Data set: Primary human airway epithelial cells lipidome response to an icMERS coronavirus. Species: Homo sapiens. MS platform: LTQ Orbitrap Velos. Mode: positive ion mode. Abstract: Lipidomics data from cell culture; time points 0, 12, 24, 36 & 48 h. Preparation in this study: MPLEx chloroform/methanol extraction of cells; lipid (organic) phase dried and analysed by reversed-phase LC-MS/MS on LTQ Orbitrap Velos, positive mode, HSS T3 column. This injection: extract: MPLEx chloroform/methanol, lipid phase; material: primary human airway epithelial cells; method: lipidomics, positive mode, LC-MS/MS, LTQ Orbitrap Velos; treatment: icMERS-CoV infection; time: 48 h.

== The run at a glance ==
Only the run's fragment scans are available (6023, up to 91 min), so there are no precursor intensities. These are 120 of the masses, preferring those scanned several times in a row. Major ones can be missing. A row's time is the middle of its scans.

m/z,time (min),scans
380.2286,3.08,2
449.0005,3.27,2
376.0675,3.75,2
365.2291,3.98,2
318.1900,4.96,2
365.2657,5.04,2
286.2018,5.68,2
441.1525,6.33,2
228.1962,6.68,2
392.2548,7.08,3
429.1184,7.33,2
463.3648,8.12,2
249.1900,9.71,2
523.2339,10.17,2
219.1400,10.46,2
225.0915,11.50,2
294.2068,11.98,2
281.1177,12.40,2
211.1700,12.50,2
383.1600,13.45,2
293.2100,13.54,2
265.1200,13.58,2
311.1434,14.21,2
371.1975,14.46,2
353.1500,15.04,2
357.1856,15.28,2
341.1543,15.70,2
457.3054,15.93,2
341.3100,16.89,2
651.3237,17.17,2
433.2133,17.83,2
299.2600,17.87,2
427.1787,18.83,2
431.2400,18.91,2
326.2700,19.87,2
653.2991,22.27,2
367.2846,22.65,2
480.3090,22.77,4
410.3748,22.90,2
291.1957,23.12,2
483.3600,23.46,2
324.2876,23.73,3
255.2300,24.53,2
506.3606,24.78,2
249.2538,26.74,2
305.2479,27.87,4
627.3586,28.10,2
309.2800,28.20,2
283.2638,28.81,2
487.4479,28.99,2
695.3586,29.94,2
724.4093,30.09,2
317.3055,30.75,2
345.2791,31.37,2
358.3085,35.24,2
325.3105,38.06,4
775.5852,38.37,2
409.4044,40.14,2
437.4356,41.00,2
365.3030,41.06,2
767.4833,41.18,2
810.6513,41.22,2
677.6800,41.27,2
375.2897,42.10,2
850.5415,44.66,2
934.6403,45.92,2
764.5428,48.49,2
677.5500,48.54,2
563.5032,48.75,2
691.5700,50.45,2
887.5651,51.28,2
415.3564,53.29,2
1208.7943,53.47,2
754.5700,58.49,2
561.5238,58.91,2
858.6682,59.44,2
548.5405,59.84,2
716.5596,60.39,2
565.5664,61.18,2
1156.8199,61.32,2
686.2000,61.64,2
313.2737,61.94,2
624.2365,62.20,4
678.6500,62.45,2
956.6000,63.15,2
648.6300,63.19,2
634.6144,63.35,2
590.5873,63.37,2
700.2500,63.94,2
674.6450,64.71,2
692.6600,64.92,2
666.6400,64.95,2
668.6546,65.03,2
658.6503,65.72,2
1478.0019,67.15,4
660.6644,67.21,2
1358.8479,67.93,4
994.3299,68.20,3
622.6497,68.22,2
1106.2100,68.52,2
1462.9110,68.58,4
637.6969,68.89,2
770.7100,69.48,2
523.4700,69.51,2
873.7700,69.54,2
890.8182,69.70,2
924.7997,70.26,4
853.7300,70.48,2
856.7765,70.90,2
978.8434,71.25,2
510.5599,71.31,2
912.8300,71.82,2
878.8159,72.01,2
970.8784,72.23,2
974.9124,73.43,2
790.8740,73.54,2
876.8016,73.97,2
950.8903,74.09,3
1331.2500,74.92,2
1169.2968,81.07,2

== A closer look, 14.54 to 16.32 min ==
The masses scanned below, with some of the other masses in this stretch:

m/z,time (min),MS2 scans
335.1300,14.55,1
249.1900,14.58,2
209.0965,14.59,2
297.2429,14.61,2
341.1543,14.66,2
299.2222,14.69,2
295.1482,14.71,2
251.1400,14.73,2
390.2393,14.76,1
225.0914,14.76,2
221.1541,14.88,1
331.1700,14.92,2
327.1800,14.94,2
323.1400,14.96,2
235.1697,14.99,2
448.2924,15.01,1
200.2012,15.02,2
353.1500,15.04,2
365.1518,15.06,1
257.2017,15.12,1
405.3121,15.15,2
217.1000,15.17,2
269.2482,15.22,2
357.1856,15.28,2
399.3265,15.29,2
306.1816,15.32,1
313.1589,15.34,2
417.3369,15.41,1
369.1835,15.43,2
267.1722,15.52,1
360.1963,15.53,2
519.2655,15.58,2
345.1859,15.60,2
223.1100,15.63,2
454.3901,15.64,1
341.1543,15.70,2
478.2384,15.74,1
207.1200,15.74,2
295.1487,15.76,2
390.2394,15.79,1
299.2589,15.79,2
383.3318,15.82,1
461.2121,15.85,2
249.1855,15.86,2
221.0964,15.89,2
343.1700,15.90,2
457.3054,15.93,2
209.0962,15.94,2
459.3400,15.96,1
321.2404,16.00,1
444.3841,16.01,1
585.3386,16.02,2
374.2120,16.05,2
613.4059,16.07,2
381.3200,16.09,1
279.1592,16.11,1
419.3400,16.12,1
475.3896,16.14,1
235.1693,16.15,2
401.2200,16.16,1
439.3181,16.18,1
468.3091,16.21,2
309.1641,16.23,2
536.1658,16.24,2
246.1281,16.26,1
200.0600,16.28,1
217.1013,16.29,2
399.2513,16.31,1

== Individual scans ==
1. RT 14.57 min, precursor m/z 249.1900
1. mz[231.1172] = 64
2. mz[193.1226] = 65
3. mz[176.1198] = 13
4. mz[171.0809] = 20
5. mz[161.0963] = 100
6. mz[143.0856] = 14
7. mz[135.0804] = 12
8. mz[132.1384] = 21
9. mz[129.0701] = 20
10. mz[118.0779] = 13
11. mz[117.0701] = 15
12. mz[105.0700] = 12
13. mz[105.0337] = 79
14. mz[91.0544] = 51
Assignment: Formula: undetermined. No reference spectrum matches.

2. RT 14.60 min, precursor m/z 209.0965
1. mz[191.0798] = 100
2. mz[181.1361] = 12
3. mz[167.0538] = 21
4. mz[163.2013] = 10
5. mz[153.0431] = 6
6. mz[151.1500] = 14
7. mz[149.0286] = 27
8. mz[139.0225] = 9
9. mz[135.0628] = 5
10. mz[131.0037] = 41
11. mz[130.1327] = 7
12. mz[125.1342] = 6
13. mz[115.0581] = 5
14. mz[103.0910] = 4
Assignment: The ion is C15H13O+. A better scan would help confirm this. Much of the strong signal is not assigned to this ion.

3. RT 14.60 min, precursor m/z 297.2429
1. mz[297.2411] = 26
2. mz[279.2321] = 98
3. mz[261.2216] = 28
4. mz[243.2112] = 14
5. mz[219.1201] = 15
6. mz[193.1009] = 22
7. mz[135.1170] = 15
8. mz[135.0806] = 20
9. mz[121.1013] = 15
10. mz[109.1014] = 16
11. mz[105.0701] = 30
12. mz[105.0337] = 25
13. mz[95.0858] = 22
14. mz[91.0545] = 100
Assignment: The ion is C18H33O3+.
Fragment ions:
  91.0545: C7H7+
  95.0858: C7H11+
  105.0337: C7H5O+
  105.0701: C8H9+
  109.1014: C8H13+
  121.1013: C9H13+
  135.0806: C9H11O+
  135.1170: C10H15+
  243.2112: C18H27+ (loss of 3 H2O)
  261.2216: C18H29O+ (loss of 2 H2O)
  279.2321: C18H31O2+ (loss of H2O)
  297.2411: C18H33O3+ (precursor)

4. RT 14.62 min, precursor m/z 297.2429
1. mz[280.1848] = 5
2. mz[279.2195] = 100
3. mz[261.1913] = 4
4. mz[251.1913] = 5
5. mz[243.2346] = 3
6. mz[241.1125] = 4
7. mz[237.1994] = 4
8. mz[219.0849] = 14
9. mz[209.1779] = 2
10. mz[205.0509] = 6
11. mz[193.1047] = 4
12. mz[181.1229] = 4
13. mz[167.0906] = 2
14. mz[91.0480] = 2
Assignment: The ion is C18H33O3+. A better scan would help confirm this. Much of the strong signal is not assigned to this ion.

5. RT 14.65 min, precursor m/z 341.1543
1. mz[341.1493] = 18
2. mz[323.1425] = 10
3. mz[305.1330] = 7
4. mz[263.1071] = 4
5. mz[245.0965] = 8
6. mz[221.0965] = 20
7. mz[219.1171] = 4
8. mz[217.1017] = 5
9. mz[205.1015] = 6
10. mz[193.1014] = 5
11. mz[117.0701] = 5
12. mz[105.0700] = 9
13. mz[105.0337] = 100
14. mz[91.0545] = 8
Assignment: Tentative composition C24H21O2+.
Fragment ions:
  91.0545: C7H7+
  105.0337: C7H5O+
  105.0700: C8H9+
  117.0701: C9H9+
  193.1014: C15H13+
  205.1015: C16H13+
  217.1017: C17H13+
  219.1171: C17H15+
  221.0965: C16H13O+
  245.0965: C18H13O+ (loss of C6H8O)
  263.1071: C18H15O2+ (loss of C6H6)
  305.1330: C24H17+ (loss of 2 H2O)
  323.1425: C24H19O+ (loss of H2O)

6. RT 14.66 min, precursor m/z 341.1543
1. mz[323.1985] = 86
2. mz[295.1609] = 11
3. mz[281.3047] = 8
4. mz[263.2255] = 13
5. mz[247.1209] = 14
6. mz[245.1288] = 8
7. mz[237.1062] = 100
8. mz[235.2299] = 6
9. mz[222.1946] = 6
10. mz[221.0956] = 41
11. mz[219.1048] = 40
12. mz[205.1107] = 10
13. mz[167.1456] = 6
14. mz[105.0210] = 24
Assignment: Tentative composition C24H21O2+. A better scan would help confirm this. Much of the strong signal is not assigned to this ion.

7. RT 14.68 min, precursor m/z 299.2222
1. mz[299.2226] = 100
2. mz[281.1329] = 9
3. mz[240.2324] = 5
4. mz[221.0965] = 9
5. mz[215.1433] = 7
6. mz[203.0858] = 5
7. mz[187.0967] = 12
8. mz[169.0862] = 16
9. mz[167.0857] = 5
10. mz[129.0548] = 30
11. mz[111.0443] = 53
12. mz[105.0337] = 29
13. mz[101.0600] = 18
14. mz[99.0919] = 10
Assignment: Tentative composition C17H31O4+.
Fragment ions:
  101.0600: C5H9O2+
  105.0337: C7H5O+
  111.0443: C6H7O2+
  129.0548: C6H9O3+
  169.0862: C9H13O3+
  187.0967: C9H15O4+
  215.1433: C15H19O+
  299.2226: C17H31O4+ (precursor)

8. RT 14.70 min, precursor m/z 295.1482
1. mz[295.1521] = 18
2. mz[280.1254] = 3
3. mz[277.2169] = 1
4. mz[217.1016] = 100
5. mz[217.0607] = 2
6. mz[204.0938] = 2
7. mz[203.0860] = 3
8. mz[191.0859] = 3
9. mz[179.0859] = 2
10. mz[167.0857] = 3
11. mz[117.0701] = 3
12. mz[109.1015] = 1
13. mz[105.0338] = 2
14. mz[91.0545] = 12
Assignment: Tentative composition C23H19+.
Fragment ions:
  91.0545: C7H7+
  217.1016: C17H13+ (loss of C6H6)
  295.1521: C23H19+ (precursor)

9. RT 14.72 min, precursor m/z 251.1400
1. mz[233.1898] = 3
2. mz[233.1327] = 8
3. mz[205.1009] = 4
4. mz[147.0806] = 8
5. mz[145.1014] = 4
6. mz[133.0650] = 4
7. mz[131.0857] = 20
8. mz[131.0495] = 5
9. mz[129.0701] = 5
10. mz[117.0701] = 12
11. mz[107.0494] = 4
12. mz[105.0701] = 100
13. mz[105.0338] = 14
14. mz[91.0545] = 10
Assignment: Low-mass fragments fit 131.0857 C10H11+, 129.0701 C10H9+, 117.0701 C9H9+, 105.0701 C8H9+, 91.0545 C7H7+. Candidate ion formulas, none certain: C11H24O4P+ 0.49; C13H19N2O3+ 0.47. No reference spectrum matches.

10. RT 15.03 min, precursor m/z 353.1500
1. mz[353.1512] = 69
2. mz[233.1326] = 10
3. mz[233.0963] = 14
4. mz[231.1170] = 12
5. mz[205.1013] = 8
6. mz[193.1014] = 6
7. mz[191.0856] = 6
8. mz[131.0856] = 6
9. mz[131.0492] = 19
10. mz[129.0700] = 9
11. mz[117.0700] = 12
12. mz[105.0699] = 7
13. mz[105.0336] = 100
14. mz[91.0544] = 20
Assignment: Candidate ion formulas, none certain: C20H21N2O4+ 0.90. Top candidate: [M+H]+ of C20H20N2O4. If C20H21N2O4+: fragments: 233.1326 C18H17+, 233.0963 C17H13O+, 231.1170 C18H15+, 205.1013 C16H13+, 193.1014 C15H13+, 191.0856 C15H11+, 131.0856 C10H11+, 131.0492 C9H7O+, 129.0700 C10H9+, 117.0700 C9H9+, 105.0699 C8H9+, 105.0336 C7H5O+, 91.0544 C7H7+. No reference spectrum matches.

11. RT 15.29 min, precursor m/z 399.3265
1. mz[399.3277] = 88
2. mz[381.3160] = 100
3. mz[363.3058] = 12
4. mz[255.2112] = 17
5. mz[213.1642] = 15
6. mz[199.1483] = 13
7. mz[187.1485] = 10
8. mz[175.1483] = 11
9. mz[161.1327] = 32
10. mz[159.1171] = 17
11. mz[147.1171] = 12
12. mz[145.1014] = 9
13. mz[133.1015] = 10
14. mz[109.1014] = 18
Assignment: The ion is C27H43O2+. Likely class: Steroids and steroid derivatives.
Fragment ions:
  109.1014: C8H13+
  133.1015: C10H13+
  145.1014: C11H13+
  147.1171: C11H15+
  159.1171: C12H15+
  161.1327: C12H17+
  175.1483: C13H19+
  187.1485: C14H19+
  199.1483: C15H19+
  213.1642: C16H21+
  255.2112: C19H27+
  363.3058: C27H39+ (loss of 2 H2O)
  381.3160: C27H41O+ (loss of H2O)
  399.3277: C27H43O2+ (precursor)

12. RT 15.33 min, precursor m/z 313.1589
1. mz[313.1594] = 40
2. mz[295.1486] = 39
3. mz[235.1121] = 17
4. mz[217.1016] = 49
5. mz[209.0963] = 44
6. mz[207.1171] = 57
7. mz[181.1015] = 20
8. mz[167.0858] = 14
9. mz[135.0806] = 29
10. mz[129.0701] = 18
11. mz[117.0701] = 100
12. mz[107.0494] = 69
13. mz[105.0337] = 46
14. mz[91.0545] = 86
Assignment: The ion is C23H21O+.
Fragment ions:
  91.0545: C7H7+
  105.0337: C7H5O+
  107.0494: C7H7O+
  117.0701: C9H9+
  129.0701: C10H9+
  135.0806: C9H11O+
  167.0858: C13H11+
  181.1015: C14H13+
  207.1171: C16H15+
  209.0963: C15H13O+
  217.1016: C17H13+ (loss of C6H8O)
  235.1121: C17H15O+ (loss of C6H6)
  295.1486: C23H19+ (loss of H2O)
  313.1594: C23H21O+ (precursor)

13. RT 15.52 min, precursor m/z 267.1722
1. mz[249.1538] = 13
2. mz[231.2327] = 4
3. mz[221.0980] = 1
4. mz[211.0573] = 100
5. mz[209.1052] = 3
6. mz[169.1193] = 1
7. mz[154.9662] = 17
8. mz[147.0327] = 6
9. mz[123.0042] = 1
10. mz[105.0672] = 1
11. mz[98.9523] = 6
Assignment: Tentative composition C12H28O4P+. A better scan would help confirm this. Much of the strong signal is not assigned to this ion.

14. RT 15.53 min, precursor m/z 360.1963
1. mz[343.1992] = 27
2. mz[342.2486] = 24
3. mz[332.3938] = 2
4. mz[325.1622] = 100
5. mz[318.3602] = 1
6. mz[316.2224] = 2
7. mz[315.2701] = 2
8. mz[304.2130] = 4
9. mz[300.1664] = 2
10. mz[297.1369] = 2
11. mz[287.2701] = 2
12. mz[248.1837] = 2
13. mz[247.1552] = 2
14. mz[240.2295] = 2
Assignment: Tentative composition C24H26NO2+. A better scan would help confirm this.

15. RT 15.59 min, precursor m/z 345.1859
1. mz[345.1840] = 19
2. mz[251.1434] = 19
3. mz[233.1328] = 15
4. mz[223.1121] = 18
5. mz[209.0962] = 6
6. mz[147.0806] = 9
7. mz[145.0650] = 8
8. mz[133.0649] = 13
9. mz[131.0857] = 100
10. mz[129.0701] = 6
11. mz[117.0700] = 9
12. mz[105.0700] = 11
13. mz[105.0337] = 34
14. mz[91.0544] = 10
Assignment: Tentative composition C24H25O2+.
Fragment ions:
  91.0544: C7H7+
  105.0337: C7H5O+
  105.0700: C8H9+
  117.0700: C9H9+
  129.0701: C10H9+
  131.0857: C10H11+
  133.0649: C9H9O+
  145.0650: C10H9O+
  147.0806: C10H11O+
  209.0962: C15H13O+
  223.1121: C16H15O+
  233.1328: C18H17+
  251.1434: C18H19O+ (loss of C6H6O)
  345.1840: C24H25O2+ (precursor)

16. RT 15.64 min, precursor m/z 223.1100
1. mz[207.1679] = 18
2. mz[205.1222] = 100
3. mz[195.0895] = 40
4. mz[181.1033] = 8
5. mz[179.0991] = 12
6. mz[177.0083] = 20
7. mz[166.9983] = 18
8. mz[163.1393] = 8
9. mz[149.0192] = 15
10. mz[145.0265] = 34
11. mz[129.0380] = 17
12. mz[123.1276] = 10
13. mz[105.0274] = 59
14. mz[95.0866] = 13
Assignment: Low-mass fragments fit 95.0866 C7H11+. Formula: undetermined. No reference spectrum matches.

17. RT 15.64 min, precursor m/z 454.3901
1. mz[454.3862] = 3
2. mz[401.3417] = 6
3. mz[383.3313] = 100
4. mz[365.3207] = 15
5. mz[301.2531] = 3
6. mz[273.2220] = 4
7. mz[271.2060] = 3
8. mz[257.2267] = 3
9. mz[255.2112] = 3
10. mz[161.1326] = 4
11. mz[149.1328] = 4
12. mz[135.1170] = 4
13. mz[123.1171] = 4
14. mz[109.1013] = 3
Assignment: Formula only (level 4): C27H48O4, [M+NH4]+.
Fragment ions:
  135.1170: C10H15+
  365.3207: C27H41+
  383.3313: C27H43O+
  401.3417: C27H45O2+ (loss of 2 H2O + NH3)
  454.3862: C27H52NO4+ (precursor)

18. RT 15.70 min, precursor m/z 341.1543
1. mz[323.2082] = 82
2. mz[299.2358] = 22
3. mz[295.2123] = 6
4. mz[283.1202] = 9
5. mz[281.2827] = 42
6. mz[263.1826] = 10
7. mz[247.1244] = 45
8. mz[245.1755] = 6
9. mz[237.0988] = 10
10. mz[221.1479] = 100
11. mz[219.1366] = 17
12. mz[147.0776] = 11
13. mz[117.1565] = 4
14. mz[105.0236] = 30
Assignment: Tentative composition C24H21O2+. A better scan would help confirm this. Much of the strong signal is not assigned to this ion.

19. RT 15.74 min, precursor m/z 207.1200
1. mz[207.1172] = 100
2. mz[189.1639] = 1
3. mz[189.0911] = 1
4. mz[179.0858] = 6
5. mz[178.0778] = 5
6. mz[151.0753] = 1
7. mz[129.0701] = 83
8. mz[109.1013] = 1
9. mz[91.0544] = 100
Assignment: Candidate ion formulas, none certain: C13H19S+ 0.70. If C13H19S+: fragments: 129.0701 C10H9+, 91.0544 C7H7+. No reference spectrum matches.

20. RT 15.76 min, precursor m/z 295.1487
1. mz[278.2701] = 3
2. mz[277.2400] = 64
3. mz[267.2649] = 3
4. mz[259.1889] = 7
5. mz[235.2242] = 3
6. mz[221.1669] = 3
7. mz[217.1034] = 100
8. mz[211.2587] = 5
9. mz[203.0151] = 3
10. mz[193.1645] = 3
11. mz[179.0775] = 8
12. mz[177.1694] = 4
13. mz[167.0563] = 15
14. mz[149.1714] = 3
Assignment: Tentative composition C23H19+. A better scan would help confirm this. Much of the strong signal is not assigned to this ion.

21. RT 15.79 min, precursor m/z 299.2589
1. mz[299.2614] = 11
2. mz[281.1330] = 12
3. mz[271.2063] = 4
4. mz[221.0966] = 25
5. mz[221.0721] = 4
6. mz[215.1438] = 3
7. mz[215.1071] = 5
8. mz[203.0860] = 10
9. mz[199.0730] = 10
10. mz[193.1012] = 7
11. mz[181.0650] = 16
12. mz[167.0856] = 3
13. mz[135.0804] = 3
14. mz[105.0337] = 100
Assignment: Tentative composition C18H35O3+. This ion alone may not settle the call.

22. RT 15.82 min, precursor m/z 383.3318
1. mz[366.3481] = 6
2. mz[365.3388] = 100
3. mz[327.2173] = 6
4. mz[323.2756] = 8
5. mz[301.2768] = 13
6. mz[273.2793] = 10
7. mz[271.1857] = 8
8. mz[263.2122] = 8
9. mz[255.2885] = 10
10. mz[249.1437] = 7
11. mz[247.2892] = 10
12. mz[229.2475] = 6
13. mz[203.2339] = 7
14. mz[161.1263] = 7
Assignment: Tentative composition C27H43O+. A better scan would help confirm this. Much of the strong signal is not assigned to this ion.

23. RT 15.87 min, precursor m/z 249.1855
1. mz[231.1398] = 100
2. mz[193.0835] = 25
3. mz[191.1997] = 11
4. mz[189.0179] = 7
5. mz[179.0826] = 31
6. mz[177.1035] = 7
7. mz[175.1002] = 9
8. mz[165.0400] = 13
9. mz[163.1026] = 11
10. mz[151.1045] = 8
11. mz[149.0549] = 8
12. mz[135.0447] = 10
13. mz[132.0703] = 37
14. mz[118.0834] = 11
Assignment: The ion is C16H25O2+. A better scan would help confirm this. Much of the strong signal is not assigned to this ion.

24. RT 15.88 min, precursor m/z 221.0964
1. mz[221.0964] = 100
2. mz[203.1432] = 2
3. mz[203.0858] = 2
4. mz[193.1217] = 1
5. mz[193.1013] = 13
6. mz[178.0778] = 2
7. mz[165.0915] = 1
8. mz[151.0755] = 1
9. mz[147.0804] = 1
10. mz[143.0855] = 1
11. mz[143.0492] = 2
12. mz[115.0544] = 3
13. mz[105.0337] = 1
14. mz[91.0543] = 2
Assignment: Tentative composition C16H13O+.
Fragment ions:
  91.0543: C7H7+
  105.0337: C7H5O+
  115.0544: C9H7+
  143.0492: C10H7O+ (loss of C6H6)
  178.0778: C14H10+•
  193.1013: C15H13+ (loss of CO)
  203.0858: C16H11+ (loss of H2O)
  221.0964: C16H13O+ (precursor)

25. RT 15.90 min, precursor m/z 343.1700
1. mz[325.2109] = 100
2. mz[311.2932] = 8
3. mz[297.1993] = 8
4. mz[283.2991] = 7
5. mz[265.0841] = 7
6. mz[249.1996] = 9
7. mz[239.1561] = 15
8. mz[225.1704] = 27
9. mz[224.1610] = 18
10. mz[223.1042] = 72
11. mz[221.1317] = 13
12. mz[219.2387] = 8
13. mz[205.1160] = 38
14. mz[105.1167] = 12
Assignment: Tentative composition C24H23O2+. A better scan would help confirm this. Much of the strong signal is not assigned to this ion.

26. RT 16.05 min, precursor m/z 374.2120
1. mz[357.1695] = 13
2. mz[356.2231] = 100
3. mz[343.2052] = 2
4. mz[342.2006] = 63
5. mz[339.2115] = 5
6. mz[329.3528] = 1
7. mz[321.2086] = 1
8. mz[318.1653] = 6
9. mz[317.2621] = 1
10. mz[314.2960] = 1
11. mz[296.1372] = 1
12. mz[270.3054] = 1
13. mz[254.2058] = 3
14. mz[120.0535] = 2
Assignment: Tentative composition C22H29FNO3+. A better scan would help confirm this. Much of the strong signal is not assigned to this ion.

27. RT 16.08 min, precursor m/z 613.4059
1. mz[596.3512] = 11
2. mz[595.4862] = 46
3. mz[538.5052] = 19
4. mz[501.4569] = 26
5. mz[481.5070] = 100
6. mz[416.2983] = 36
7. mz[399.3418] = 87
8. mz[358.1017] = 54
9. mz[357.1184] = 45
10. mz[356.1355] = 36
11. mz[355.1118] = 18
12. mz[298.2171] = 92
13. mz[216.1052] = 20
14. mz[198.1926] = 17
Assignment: Tentative composition C32H57N2O9+. A better scan would help confirm this.

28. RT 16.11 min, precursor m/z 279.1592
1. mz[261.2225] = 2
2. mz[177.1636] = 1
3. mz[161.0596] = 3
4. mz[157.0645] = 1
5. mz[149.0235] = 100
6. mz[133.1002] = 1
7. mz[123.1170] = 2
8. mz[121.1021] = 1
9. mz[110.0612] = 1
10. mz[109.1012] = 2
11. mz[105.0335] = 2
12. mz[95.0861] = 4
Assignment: C16H23O4+; most likely C16H22O4 as [M+H]+. No structure assigned. Likely class: Benzene and substituted derivatives.
Fragment ions:
  149.0235: C8H5O3+

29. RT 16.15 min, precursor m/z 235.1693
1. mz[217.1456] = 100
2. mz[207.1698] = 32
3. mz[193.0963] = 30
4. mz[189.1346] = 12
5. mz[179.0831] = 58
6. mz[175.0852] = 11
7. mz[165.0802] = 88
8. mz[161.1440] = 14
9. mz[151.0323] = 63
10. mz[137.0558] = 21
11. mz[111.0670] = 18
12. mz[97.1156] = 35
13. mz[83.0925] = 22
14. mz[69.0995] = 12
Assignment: The ion is C15H23O2+. A better scan would help confirm this. Much of the strong signal is not assigned to this ion.

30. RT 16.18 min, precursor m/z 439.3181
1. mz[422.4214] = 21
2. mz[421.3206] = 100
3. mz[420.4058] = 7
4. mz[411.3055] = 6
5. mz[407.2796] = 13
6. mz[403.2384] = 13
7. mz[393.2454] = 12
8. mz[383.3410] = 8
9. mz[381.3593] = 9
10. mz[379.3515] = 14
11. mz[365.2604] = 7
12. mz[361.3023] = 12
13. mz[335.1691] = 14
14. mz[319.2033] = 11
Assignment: The ion is C27H44NaO3+. This ion alone may not settle the call.

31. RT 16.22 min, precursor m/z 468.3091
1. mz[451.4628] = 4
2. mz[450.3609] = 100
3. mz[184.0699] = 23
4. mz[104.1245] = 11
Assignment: The ion is C22H47NO7P+. A better scan would help confirm this. Much of the strong signal is not assigned to this ion.

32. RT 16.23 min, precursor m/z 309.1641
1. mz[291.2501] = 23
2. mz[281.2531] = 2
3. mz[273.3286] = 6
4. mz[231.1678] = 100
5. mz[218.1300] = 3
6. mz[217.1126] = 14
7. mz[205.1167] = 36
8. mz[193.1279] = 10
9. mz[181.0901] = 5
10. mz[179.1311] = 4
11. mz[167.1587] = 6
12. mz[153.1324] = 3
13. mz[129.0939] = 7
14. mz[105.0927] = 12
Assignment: The ion is C24H21+. A better scan would help confirm this. Much of the strong signal is not assigned to this ion.

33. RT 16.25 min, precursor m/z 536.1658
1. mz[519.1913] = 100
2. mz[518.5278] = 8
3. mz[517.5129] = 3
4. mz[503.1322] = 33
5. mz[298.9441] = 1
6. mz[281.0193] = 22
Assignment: Reads as siloxane background ion. A better scan would help confirm this.

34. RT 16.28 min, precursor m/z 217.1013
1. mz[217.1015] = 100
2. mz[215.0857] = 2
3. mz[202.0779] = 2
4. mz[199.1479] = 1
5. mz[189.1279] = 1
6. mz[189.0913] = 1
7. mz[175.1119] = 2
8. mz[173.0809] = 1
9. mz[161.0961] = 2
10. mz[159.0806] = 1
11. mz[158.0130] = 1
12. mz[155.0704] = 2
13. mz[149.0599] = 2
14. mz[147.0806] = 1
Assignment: Formula: undetermined. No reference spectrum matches.

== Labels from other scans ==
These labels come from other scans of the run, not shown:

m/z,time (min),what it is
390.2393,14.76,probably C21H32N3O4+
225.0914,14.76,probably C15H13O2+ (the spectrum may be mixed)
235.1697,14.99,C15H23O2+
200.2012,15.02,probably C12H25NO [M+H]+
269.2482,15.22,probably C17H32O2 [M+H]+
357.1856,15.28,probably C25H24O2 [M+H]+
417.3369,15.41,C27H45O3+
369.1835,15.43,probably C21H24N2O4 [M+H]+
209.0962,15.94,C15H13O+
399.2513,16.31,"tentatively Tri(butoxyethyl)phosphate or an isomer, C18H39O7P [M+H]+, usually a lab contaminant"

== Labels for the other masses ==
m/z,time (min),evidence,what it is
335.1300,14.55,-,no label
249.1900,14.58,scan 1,no label
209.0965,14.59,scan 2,probably C15H13O+ (the spectrum may be mixed)
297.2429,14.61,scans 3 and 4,C18H33O3+
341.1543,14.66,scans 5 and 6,tentatively C24H21O2+
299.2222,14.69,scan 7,tentatively C17H31O4+
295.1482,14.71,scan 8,tentatively C23H19+
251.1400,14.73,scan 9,no label
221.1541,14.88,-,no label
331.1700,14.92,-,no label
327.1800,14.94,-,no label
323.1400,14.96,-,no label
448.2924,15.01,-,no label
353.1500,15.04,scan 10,no label
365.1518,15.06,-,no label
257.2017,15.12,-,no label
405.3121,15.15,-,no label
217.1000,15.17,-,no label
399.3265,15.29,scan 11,C27H43O2+
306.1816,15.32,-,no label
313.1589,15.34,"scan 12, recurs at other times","C23H21O+ (perhaps background, or a peak's tail)"
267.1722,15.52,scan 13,tentatively C12H28O4P+ (the spectrum may be mixed)
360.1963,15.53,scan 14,tentatively C24H26NO2+
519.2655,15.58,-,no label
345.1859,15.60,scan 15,tentatively C24H25O2+
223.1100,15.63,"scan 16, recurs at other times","no label (perhaps background, or a peak's tail)"
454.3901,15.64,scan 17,probably C27H48O4 [M+NH4]+
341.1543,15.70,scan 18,tentatively C24H21O2+ (the spectrum may be mixed)
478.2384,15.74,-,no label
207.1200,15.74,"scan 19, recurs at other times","no label (perhaps background, or a peak's tail)"
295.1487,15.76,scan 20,tentatively C23H19+ (the spectrum may be mixed)
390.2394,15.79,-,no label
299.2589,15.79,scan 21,tentatively C18H35O3+
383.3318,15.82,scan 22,tentatively C27H43O+ (the spectrum may be mixed)
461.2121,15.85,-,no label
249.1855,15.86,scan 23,probably C16H25O2+ (the spectrum may be mixed)
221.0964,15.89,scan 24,tentatively C16H13O+
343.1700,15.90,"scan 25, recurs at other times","tentatively C24H23O2+ (the spectrum may be mixed) (perhaps background, or a peak's tail)"
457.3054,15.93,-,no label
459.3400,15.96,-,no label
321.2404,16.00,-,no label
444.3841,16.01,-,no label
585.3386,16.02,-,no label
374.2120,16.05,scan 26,tentatively C22H29FNO3+ (the spectrum may be mixed)
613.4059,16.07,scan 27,tentatively C32H57N2O9+
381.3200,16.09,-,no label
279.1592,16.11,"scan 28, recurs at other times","probably C16H22O4 [M+H]+ (perhaps background, or a peak's tail)"
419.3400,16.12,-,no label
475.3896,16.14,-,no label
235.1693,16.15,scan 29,probably C15H23O2+ (the spectrum may be mixed)
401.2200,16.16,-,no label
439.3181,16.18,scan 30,probably C27H44NaO3+
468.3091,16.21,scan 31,probably C22H47NO7P+ (the spectrum may be mixed)
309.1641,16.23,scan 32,probably C24H21+ (the spectrum may be mixed)
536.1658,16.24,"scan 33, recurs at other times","probably a siloxane background ion (perhaps background, or a peak's tail)"
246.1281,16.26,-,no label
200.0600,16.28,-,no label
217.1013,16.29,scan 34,no label